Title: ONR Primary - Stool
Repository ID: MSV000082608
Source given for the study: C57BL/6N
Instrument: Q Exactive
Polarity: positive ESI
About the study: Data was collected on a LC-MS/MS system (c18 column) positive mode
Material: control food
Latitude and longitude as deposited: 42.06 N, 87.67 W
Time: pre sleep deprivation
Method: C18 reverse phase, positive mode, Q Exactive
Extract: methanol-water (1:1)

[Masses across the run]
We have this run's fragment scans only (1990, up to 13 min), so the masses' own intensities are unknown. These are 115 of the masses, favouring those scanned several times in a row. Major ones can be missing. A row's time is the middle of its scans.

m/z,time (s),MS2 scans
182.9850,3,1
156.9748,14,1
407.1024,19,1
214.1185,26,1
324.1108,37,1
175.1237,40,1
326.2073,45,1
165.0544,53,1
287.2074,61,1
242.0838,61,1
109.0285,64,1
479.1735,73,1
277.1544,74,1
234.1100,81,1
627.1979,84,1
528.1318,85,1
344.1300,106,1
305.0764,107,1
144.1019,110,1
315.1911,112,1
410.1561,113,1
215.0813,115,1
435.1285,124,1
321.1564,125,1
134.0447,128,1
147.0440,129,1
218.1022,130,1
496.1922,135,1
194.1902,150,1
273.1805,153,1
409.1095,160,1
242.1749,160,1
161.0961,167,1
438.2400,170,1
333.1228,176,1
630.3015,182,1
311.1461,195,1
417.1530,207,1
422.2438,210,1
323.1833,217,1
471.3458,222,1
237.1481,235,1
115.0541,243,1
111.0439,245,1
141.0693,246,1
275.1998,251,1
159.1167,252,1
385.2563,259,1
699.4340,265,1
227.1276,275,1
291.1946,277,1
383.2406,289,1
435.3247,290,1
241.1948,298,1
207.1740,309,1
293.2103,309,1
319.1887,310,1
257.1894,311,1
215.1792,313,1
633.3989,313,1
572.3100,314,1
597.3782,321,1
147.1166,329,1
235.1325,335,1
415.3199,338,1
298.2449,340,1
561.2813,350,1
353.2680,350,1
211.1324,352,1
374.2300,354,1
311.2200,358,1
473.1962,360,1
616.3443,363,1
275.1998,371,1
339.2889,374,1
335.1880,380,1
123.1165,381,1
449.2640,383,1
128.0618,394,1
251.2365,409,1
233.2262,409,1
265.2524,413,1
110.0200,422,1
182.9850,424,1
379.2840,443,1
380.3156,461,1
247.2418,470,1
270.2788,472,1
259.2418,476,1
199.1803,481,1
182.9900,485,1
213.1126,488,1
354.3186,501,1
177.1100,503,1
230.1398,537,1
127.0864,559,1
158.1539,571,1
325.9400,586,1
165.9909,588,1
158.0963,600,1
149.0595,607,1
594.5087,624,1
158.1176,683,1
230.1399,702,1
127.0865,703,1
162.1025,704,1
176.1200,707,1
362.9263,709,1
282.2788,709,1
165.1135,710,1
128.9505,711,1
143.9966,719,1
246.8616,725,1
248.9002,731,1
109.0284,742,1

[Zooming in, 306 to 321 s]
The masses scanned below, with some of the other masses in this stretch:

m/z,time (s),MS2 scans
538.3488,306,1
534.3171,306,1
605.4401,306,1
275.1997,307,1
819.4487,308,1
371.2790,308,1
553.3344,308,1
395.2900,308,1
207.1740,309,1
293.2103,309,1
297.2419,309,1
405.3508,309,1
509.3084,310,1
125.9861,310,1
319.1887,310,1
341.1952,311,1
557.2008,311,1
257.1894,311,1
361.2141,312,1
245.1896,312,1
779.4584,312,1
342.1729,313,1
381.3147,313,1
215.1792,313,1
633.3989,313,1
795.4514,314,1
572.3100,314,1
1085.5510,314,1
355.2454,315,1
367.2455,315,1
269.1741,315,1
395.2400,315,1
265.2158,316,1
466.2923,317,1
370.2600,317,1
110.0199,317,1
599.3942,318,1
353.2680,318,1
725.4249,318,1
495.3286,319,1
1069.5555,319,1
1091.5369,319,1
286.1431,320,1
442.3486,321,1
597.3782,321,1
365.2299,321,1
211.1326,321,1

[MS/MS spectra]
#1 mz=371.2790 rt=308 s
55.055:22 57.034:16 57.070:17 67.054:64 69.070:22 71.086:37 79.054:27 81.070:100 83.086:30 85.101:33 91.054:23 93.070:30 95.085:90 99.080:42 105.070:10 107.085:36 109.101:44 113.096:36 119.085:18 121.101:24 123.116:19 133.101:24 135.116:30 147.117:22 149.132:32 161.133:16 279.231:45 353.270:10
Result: C21H39O5+; most likely C21H38O5 as [M+H]+. No structure assigned.
Assigned peaks:
55.055: C4H7+
57.034: C3H5O+
57.070: C4H9+
67.054: C5H7+
69.070: C5H9+
71.086: C5H11+
79.054: C6H7+
81.070: C6H9+
83.086: C6H11+
85.101: C6H13+
91.054: C7H7+
93.070: C7H9+
95.085: C7H11+
99.080: C6H11O+
105.070: C8H9+
107.085: C8H11+
109.101: C8H13+
113.096: C7H13O+
119.085: C9H11+
121.101: C9H13+
123.116: C9H15+
133.101: C10H13+
135.116: C10H15+
147.117: C11H15+
149.132: C11H17+
161.133: C12H17+
279.231: C18H31O2+ loss of C3H8O3
353.270: C21H37O4+ loss of H2O

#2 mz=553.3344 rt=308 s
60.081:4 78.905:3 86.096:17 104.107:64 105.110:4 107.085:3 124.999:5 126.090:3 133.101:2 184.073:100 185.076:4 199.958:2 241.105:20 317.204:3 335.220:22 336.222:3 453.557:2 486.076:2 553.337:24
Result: Small ions: 104.107 C5H14NO+, 86.096 C5H12N+. Often a marker: 104.107 (choline); isomers are possible.

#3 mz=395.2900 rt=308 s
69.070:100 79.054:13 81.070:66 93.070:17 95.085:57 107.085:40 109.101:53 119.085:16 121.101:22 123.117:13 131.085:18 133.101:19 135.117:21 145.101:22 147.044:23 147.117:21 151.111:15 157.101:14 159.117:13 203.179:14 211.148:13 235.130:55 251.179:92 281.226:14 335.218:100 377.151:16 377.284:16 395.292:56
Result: Small ions: 159.117 C12H15+, 157.101 C12H13+, 147.117 C11H15+, 145.101 C11H13+, 135.117 C10H15+, 133.101 C10H13+, 131.085 C10H11+, 123.117 C9H15+, 121.101 C9H13+, 119.085 C9H11+, 109.101 C8H13+, 107.085 C8H11+, 95.085 C7H11+, 93.070 C7H9+, 81.070 C6H9+, 79.054 C6H7+, 69.070 C5H9+.

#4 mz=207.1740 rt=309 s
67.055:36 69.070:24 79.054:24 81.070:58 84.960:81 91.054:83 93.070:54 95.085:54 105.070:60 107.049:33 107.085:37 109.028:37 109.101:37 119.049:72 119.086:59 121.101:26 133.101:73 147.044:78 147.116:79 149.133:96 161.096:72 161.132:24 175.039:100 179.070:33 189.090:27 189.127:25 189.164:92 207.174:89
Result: Ion formula C14H23O+; adduct and structure open.
Assigned peaks:
67.055: C5H7+ loss of C9H16O
69.070: C5H9+ loss of C9H14O
79.054: C6H7+ loss of C8H16O
81.070: C6H9+ loss of C8H14O
91.054: C7H7+ loss of C7H16O
93.070: C7H9+ loss of C7H14O
95.085: C7H11+ loss of C7H12O
105.070: C8H9+ loss of C6H14O
107.049: C7H7O+ loss of C7H16
107.085: C8H11+ loss of C6H12O
109.101: C8H13+ loss of C6H10O
119.086: C9H11+ loss of C5H12O
121.101: C9H13+ loss of C5H10O
133.101: C10H13+ loss of C4H10O
147.116: C11H15+ loss of C3H8O
149.133: C11H17+ loss of C3H6O
161.132: C12H17+ loss of C2H6O
189.164: C14H21+ loss of H2O
207.174: C14H23O+ precursor

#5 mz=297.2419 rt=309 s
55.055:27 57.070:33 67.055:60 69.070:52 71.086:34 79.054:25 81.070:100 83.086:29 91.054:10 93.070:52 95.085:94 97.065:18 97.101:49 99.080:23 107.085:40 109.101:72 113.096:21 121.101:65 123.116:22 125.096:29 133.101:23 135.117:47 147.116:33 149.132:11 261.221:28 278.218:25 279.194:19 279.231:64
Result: A weak lead: FA 18:1;O2, C18H34O4, [M+H-H2O]+.
Assigned peaks:
55.055: C4H7+
57.070: C4H9+
67.055: C5H7+
69.070: C5H9+
71.086: C5H11+
79.054: C6H7+
81.070: C6H9+
83.086: C6H11+
91.054: C7H7+
93.070: C7H9+
95.085: C7H11+
97.065: C6H9O+
97.101: C7H13+
99.080: C6H11O+ loss of C12H22O2
107.085: C8H11+ loss of C10H22O3
109.101: C8H13+ loss of C10H20O3
113.096: C7H13O+ loss of C11H20O2
121.101: C9H13+ loss of C9H20O3
123.116: C9H15+ loss of C9H18O3
125.096: C8H13O+ loss of C10H20O2
133.101: C10H13+
135.117: C10H15+ loss of C8H18O3
147.116: C11H15+
149.132: C11H17+ loss of C7H16O3
261.221: C18H29O+ loss of 2 H2O
279.231: C18H31O2+ loss of H2O

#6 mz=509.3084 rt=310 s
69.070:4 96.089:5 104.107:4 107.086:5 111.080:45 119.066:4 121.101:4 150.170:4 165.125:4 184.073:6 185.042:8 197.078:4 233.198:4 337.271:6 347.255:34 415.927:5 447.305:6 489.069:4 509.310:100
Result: Tentative composition C26H46NaO8+.
Assigned peaks:
69.070: C5H9+
107.086: C8H11+
111.080: C7H11O+
121.101: C9H13+
165.125: C9H18NaO+
185.042: C6H10NaO5+
197.078: C8H14NaO4+
337.271: C19H38NaO3+ loss of C7H8O5
347.255: C20H36NaO3+ loss of C6H10O5
509.310: C26H46NaO8+ precursor

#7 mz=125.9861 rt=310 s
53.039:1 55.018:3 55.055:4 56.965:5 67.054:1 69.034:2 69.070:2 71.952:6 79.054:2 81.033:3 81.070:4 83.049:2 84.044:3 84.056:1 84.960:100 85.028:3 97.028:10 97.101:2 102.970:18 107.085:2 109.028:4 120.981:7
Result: Reads as calcium adduct ion (CaC3H4NO2+).

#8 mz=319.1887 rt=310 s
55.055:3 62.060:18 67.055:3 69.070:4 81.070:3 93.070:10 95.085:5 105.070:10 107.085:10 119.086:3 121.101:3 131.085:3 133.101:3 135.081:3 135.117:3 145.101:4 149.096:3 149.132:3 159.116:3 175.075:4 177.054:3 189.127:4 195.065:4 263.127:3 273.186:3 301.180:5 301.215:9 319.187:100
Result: Precursor loses C4H8 to 263.127. Small ions: 159.116 C12H15+, 149.132 C11H17+, 149.096 C10H13O+, 145.101 C11H13+, 135.117 C10H15+, 135.081 C9H11O+, 133.101 C10H13+, 131.085 C10H11+, 121.101 C9H13+, 119.086 C9H11+, 107.085 C8H11+, 105.070 C8H9+, 95.085 C7H11+, 93.070 C7H9+, 81.070 C6H9+, 69.070 C5H9+, 67.055 C5H7+, 62.060 C2H8NO+, 55.055 C4H7+.

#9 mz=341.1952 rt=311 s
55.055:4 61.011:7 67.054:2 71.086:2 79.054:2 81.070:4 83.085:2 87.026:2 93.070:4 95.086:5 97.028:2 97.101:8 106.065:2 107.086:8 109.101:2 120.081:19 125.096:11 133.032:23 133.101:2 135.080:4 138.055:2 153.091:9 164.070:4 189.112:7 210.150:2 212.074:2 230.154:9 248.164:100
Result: Small ions: 125.096 C8H13O+, 120.081 C8H10N+, 107.086 C8H11+, 97.101 C7H13+. Often a marker: 120.081 (phenylalanine immonium); isomers are possible.

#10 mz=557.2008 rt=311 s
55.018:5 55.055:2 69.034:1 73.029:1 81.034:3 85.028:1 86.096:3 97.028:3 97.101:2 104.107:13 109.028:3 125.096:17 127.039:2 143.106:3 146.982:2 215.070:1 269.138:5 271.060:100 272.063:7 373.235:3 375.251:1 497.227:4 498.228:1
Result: Small ions: 125.096 C8H13O+, 104.107 C5H14NO+.

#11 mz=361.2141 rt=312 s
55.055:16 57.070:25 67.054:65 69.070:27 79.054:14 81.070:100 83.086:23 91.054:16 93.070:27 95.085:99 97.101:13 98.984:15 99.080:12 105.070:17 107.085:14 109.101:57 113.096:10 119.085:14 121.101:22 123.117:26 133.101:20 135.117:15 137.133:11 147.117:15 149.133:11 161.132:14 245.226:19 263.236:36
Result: Precursor loses H3PO4 to 263.236. Small ions: 161.132 C12H17+, 149.133 C11H17+, 147.117 C11H15+, 137.133 C10H17+, 135.117 C10H15+, 133.101 C10H13+, 123.117 C9H15+, 121.101 C9H13+, 119.085 C9H11+, 113.096 C7H13O+, 109.101 C8H13+, 107.085 C8H11+, 105.070 C8H9+, 99.080 C6H11O+, 97.101 C7H13+, 95.085 C7H11+, 93.070 C7H9+, 91.054 C7H7+, 83.086 C6H11+, 81.070 C6H9+, 79.054 C6H7+, 69.070 C5H9+, 67.054 C5H7+, 57.070 C4H9+, 55.055 C4H7+. Often a marker: 91.054 (benzyl or tropylium); isomers are possible. Tentative formulas, best first: C25H29O2+, score 0.10. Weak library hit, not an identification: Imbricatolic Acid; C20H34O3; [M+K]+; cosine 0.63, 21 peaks.

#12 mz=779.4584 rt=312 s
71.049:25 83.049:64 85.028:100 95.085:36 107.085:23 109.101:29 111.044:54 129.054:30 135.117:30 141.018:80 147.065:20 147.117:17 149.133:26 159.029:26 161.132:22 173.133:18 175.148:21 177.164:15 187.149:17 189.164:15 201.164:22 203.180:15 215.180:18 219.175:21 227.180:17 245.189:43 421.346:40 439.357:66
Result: Tentative composition C42H67O13+.
Assigned peaks:
71.049: C4H7O+
83.049: C5H7O+
85.028: C4H5O2+
95.085: C7H11+
107.085: C8H11+
109.101: C8H13+
111.044: C6H7O2+
129.054: C6H9O3+
135.117: C10H15+
141.018: C6H5O4+
147.065: C6H11O4+
147.117: C11H15+
149.133: C11H17+
159.029: C6H7O5+
161.132: C12H17+
173.133: C13H17+
175.148: C13H19+
177.164: C13H21+
187.149: C14H19+
189.164: C14H21+
201.164: C15H21+
203.180: C15H23+
215.180: C16H23+
219.175: C15H23O+
227.180: C17H23+
245.189: C17H25O+
421.346: C30H45O+
439.357: C30H47O2+

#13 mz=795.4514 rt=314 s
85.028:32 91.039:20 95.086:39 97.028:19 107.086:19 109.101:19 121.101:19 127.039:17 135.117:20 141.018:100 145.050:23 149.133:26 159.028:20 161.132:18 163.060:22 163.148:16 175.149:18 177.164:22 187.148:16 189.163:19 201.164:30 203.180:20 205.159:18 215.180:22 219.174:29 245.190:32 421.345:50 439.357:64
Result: C42H67O14+; most likely C42H66O14 as [M+H]+. No structure assigned. Likely class: Prenol lipids.
Assigned peaks:
85.028: C4H5O2+
91.039: C3H7O3+
95.086: C7H11+
97.028: C5H5O2+
107.086: C8H11+
109.101: C8H13+
121.101: C9H13+
127.039: C6H7O3+
135.117: C10H15+
141.018: C6H5O4+
145.050: C6H9O4+
149.133: C11H17+
159.028: C6H7O5+
161.132: C12H17+
163.060: C6H11O5+
163.148: C12H19+
175.149: C13H19+
177.164: C13H21+
187.148: C14H19+
189.163: C14H21+
201.164: C15H21+
203.180: C15H23+
205.159: C14H21O+
215.180: C16H23+
219.174: C15H23O+
245.190: C17H25O+
421.345: C30H45O+
439.357: C30H47O2+
Possible structures for C42H66O14 [M+H]+ (probability):
CC1(C)CC(=O)C2(C)CCC3(C)C(=CCC4C5(C)CCC(OC6OC(C(=O)O)C(O)C(O)C6OC6OC(CO)C(O)C(O)C6O)C(C)(CO)C5CCC43C)C2C1: 14%
other: 86%

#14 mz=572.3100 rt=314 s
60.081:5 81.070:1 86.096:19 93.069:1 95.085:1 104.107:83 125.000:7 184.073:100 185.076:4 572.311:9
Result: Small ions: 104.107 C5H14NO+, 86.096 C5H12N+, 60.081 C3H10N+. Often a marker: 104.107 (choline); isomers are possible.

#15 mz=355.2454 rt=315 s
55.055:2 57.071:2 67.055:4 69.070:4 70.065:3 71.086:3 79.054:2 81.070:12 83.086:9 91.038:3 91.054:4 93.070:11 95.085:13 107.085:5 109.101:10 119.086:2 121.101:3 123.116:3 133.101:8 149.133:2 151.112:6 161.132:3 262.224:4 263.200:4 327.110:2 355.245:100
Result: Small ions: 161.132 C12H17+, 151.112 C10H15O+, 149.133 C11H17+, 133.101 C10H13+, 123.116 C9H15+, 121.101 C9H13+, 119.086 C9H11+, 109.101 C8H13+, 107.085 C8H11+, 95.085 C7H11+, 93.070 C7H9+, 91.054 C7H7+, 91.038 C3H7O3+, 83.086 C6H11+, 81.070 C6H9+, 79.054 C6H7+, 71.086 C5H11+, 70.065 C4H8N+, 69.070 C5H9+, 67.055 C5H7+, 57.071 C4H9+, 55.055 C4H7+. Often a marker: 91.054 (benzyl or tropylium), 70.065 (proline immonium); isomers are possible.

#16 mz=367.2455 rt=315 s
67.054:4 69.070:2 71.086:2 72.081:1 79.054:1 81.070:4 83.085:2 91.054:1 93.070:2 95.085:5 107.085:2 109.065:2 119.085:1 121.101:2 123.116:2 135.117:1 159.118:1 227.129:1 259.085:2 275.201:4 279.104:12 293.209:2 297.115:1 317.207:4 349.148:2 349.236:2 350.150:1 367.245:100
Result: Tentative composition C21H35O5+. A better scan would help confirm this.
Assigned peaks:
67.054: C5H7+
69.070: C5H9+
71.086: C5H11+
79.054: C6H7+
81.070: C6H9+
83.085: C6H11+
91.054: C7H7+
93.070: C7H9+
95.085: C7H11+
107.085: C8H11+
109.065: C7H9O+
119.085: C9H11+
121.101: C9H13+
123.116: C9H15+
135.117: C10H15+
227.129: C12H19O4+ loss of C9H16O
275.201: C18H27O2+ loss of C3H8O3
349.236: C21H33O4+ loss of H2O
367.245: C21H35O5+ precursor

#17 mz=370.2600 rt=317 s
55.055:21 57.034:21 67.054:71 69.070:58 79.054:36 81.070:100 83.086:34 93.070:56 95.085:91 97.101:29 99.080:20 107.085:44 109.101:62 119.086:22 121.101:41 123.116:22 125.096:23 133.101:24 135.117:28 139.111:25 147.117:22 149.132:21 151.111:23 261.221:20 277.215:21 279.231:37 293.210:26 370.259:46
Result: Tentative composition C20H36NO5+.
Assigned peaks:
55.055: C4H7+
57.034: C3H5O+
67.054: C5H7+
69.070: C5H9+
79.054: C6H7+
81.070: C6H9+
83.086: C6H11+
93.070: C7H9+
95.085: C7H11+
97.101: C7H13+
99.080: C6H11O+
107.085: C8H11+
109.101: C8H13+
119.086: C9H11+
121.101: C9H13+
123.116: C9H15+
125.096: C8H13O+
133.101: C10H13+
135.117: C10H15+
139.111: C9H15O+
147.117: C11H15+
149.132: C11H17+
151.111: C10H15O+
261.221: C18H29O+ loss of C2H7NO4
277.215: C18H29O2+ loss of C2H7NO3
279.231: C18H31O2+ loss of C2H5NO3
293.210: C18H29O3+ loss of C2H7NO2
370.259: C20H36NO5+ precursor

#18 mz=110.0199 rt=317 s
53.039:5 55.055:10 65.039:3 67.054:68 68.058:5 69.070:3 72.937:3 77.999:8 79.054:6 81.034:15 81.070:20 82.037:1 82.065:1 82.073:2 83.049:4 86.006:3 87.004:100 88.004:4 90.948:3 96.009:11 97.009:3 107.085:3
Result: Unassigned.

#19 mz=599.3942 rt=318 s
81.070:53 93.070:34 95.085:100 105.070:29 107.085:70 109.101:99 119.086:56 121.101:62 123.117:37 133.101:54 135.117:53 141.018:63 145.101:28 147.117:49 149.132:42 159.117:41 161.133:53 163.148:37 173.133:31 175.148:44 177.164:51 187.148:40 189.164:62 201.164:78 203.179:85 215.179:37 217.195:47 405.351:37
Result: Tentatively soyasapogenol B 3-O-beta-glucuronide, CC1(C)CC(O)C2(C)CCC3(C)C(=CCC4C5(C)CCC(OC6OC(C(=O)O)C(O)C(O)C6O)C(C)(CO)C5CCC43C)C2C1 or a related isomer (C36H58O9, [M+H-2H2O]+).
Assigned peaks:
81.070: C6H9+
93.070: C7H9+
95.085: C7H11+
105.070: C8H9+
107.085: C8H11+
109.101: C8H13+
119.086: C9H11+
121.101: C9H13+
123.117: C9H15+
133.101: C10H13+
135.117: C10H15+
141.018: C6H5O4+
145.101: C11H13+
147.117: C11H15+
149.132: C11H17+
159.117: C12H15+
161.133: C12H17+
163.148: C12H19+
173.133: C13H17+
175.148: C13H19+
177.164: C13H21+
187.148: C14H19+
189.164: C14H21+
201.164: C15H21+
203.179: C15H23+
215.179: C16H23+
217.195: C16H25+
405.351: C30H45+ loss of C6H10O7
Possible structures for C36H58O9 [M+H-2H2O]+ (probability):
soyasapogenol B 3-O-beta-glucuronide, CC1(C)CC(O)C2(C)CCC3(C)C(=CCC4C5(C)CCC(OC6OC(C(=O)O)C(O)C(O)C6O)C(C)(CO)C5CCC43C)C2C1: 24%
other: 76%

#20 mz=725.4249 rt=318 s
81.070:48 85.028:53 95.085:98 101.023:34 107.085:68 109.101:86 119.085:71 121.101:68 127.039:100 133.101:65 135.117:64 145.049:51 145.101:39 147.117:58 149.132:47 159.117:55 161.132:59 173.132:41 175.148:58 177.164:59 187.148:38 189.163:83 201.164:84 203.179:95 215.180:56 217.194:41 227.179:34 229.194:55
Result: Tentative formulas, best first: C42H61O10+, score 0.72. The first would be C42H60O10 as [M+H]+. Assuming C42H61O10+: assigned ions: 229.194 C17H25+, 227.179 C17H23+, 217.194 C16H25+, 215.180 C16H23+, 203.179 C15H23+, 201.164 C15H21+, 189.163 C14H21+, 187.148 C14H19+, 177.164 C13H21+, 175.148 C13H19+, 173.132 C13H17+, 161.132 C12H17+, 159.117 C12H15+, 149.132 C11H17+, 147.117 C11H15+, 145.101 C11H13+, 145.049 C6H9O4+, 135.117 C10H15+, 133.101 C10H13+, 127.039 C6H7O3+, 121.101 C9H13+, 119.085 C9H11+, 109.101 C8H13+, 107.085 C8H11+, 101.023 C4H5O3+, 95.085 C7H11+, 85.028 C4H5O2+, 81.070 C6H9+.

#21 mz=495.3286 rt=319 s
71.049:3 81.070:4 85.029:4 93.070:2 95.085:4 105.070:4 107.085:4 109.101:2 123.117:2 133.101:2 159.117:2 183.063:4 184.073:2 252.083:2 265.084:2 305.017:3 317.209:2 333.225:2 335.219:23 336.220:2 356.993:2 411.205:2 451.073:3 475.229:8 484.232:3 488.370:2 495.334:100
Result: Small ions: 159.117 C12H15+, 133.101 C10H13+, 123.117 C9H15+, 109.101 C8H13+, 107.085 C8H11+, 105.070 C8H9+, 95.085 C7H11+, 93.070 C7H9+, 85.029 C4H5O2+, 81.070 C6H9+, 71.049 C4H7O+.

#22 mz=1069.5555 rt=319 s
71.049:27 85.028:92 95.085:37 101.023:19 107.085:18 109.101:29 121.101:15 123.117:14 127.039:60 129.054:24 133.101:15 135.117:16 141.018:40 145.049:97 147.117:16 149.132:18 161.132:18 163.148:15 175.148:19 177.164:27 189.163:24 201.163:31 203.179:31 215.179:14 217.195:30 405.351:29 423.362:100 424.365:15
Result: Likely Soyasaponin bg, CC1=C(O)C(=O)CC(OC2CC(C)(C)CC3C4=CCC5C6(C)CCC(OC7OC(C(=O)O)C(O)C(O)C7OC7OC(CO)C(O)C(O)C7OC7OC(C)C(O)C(O)C7O)C(C)(CO)C6CCC5(C)C4(C)CCC23C)O1 or a close isomer (C54H84O21, [M+H]+).
Assigned peaks:
71.049: C4H7O+
85.028: C4H5O2+
95.085: C7H11+
101.023: C4H5O3+
107.085: C8H11+
109.101: C8H13+
121.101: C9H13+
123.117: C9H15+
127.039: C6H7O3+
129.054: C6H9O3+
133.101: C10H13+
135.117: C10H15+
141.018: C6H5O4+
145.049: C6H9O4+
147.117: C11H15+
149.132: C11H17+
161.132: C12H17+
163.148: C12H19+
175.148: C13H19+
177.164: C13H21+
189.163: C14H21+
201.163: C15H21+
203.179: C15H23+
215.179: C16H23+
217.195: C16H25+
405.351: C30H45+
423.362: C30H47O+
Possible structures (probability):
Soyasaponin bg, CC1=C(O)C(=O)CC(OC2CC(C)(C)CC3C4=CCC5C6(C)CCC(OC7OC(C(=O)O)C(O)C(O)C7OC7OC(CO)C(O)C(O)C7OC7OC(C)C(O)C(O)C7O)C(C)(CO)C6CCC5(C)C4(C)CCC23C)O1 as [M+H]+: 21%
Primulic acid, CC1OC(OC2C(OC3CCC4(C)C(CCC5(C)C4CC=C4C6CC(C)(C)CCC6(CO)C(O)CC45C)C3(C)C)OC(C(=O)O)C(OC3OC(COC4OC(CO)C(O)C(O)C4O)C(O)C(O)C3O)C2O)C(O)C(O)C1O as [M+H-2H2O]+: 3%
other: 76%

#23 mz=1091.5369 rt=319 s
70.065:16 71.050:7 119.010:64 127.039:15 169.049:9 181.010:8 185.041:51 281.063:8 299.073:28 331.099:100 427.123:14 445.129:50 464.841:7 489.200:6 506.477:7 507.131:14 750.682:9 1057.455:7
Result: Appears at about the same time as scan 22, and together they fit one molecule, C54H84O21, as [M+H]+ there and [M+Na]+ here. Without that clue: Small ions: 127.039 C6H7O3+, 71.050 C4H7O+, 70.065 C4H8N+. Often a marker: 70.065 (proline immonium); isomers are possible.

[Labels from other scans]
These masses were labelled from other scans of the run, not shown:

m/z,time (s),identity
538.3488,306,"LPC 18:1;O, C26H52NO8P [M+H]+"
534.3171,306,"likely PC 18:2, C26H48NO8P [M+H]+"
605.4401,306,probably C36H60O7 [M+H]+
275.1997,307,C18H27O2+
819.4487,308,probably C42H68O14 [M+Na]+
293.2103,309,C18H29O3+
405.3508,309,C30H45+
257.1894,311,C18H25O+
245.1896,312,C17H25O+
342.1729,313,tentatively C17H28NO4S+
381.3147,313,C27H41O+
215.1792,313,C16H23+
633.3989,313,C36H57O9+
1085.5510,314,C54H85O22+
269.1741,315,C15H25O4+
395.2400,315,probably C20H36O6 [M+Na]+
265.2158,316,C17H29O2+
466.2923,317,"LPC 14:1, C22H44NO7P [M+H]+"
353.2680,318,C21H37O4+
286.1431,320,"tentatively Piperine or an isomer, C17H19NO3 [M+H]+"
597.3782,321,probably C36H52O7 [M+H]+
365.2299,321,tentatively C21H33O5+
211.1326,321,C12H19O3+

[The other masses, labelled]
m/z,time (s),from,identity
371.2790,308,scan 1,probably C21H38O5 [M+H]+
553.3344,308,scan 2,no label
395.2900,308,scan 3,no label
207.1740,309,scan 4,C14H23O+
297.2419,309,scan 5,"tentatively FA 18:1;O2, C18H34O4 [M+H-H2O]+"
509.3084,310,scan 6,tentatively C26H46NaO8+
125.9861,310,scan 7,probably a calcium adduct ion
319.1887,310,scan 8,no label
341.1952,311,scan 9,no label
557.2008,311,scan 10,no label
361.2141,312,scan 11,no label
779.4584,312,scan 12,tentatively C42H67O13+
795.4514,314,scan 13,probably C42H66O14 [M+H]+
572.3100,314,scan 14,no label
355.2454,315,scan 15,no label
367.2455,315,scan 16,tentatively C21H35O5+
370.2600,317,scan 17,tentatively C20H36NO5+
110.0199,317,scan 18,no label
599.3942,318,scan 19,"tentatively soyasapogenol B 3-O-beta-glucuronide or an isomer, C36H58O9 [M+H-2H2O]+"
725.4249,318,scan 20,no label
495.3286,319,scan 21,no label
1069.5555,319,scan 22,"likely Soyasaponin bg or an isomer, C54H84O21 [M+H]+"
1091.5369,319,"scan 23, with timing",probably [M+Na]+ of the molecule that gives 1069.5555 (likely Soyasaponin bg or an isomer)
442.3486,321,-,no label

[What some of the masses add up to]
- At 319 s, 2 masses probably come from one molecule, likely Soyasaponin bg or an isomer (C54H84O21): 1069.5555 [M+H]+ and 1091.5369 [M+Na]+.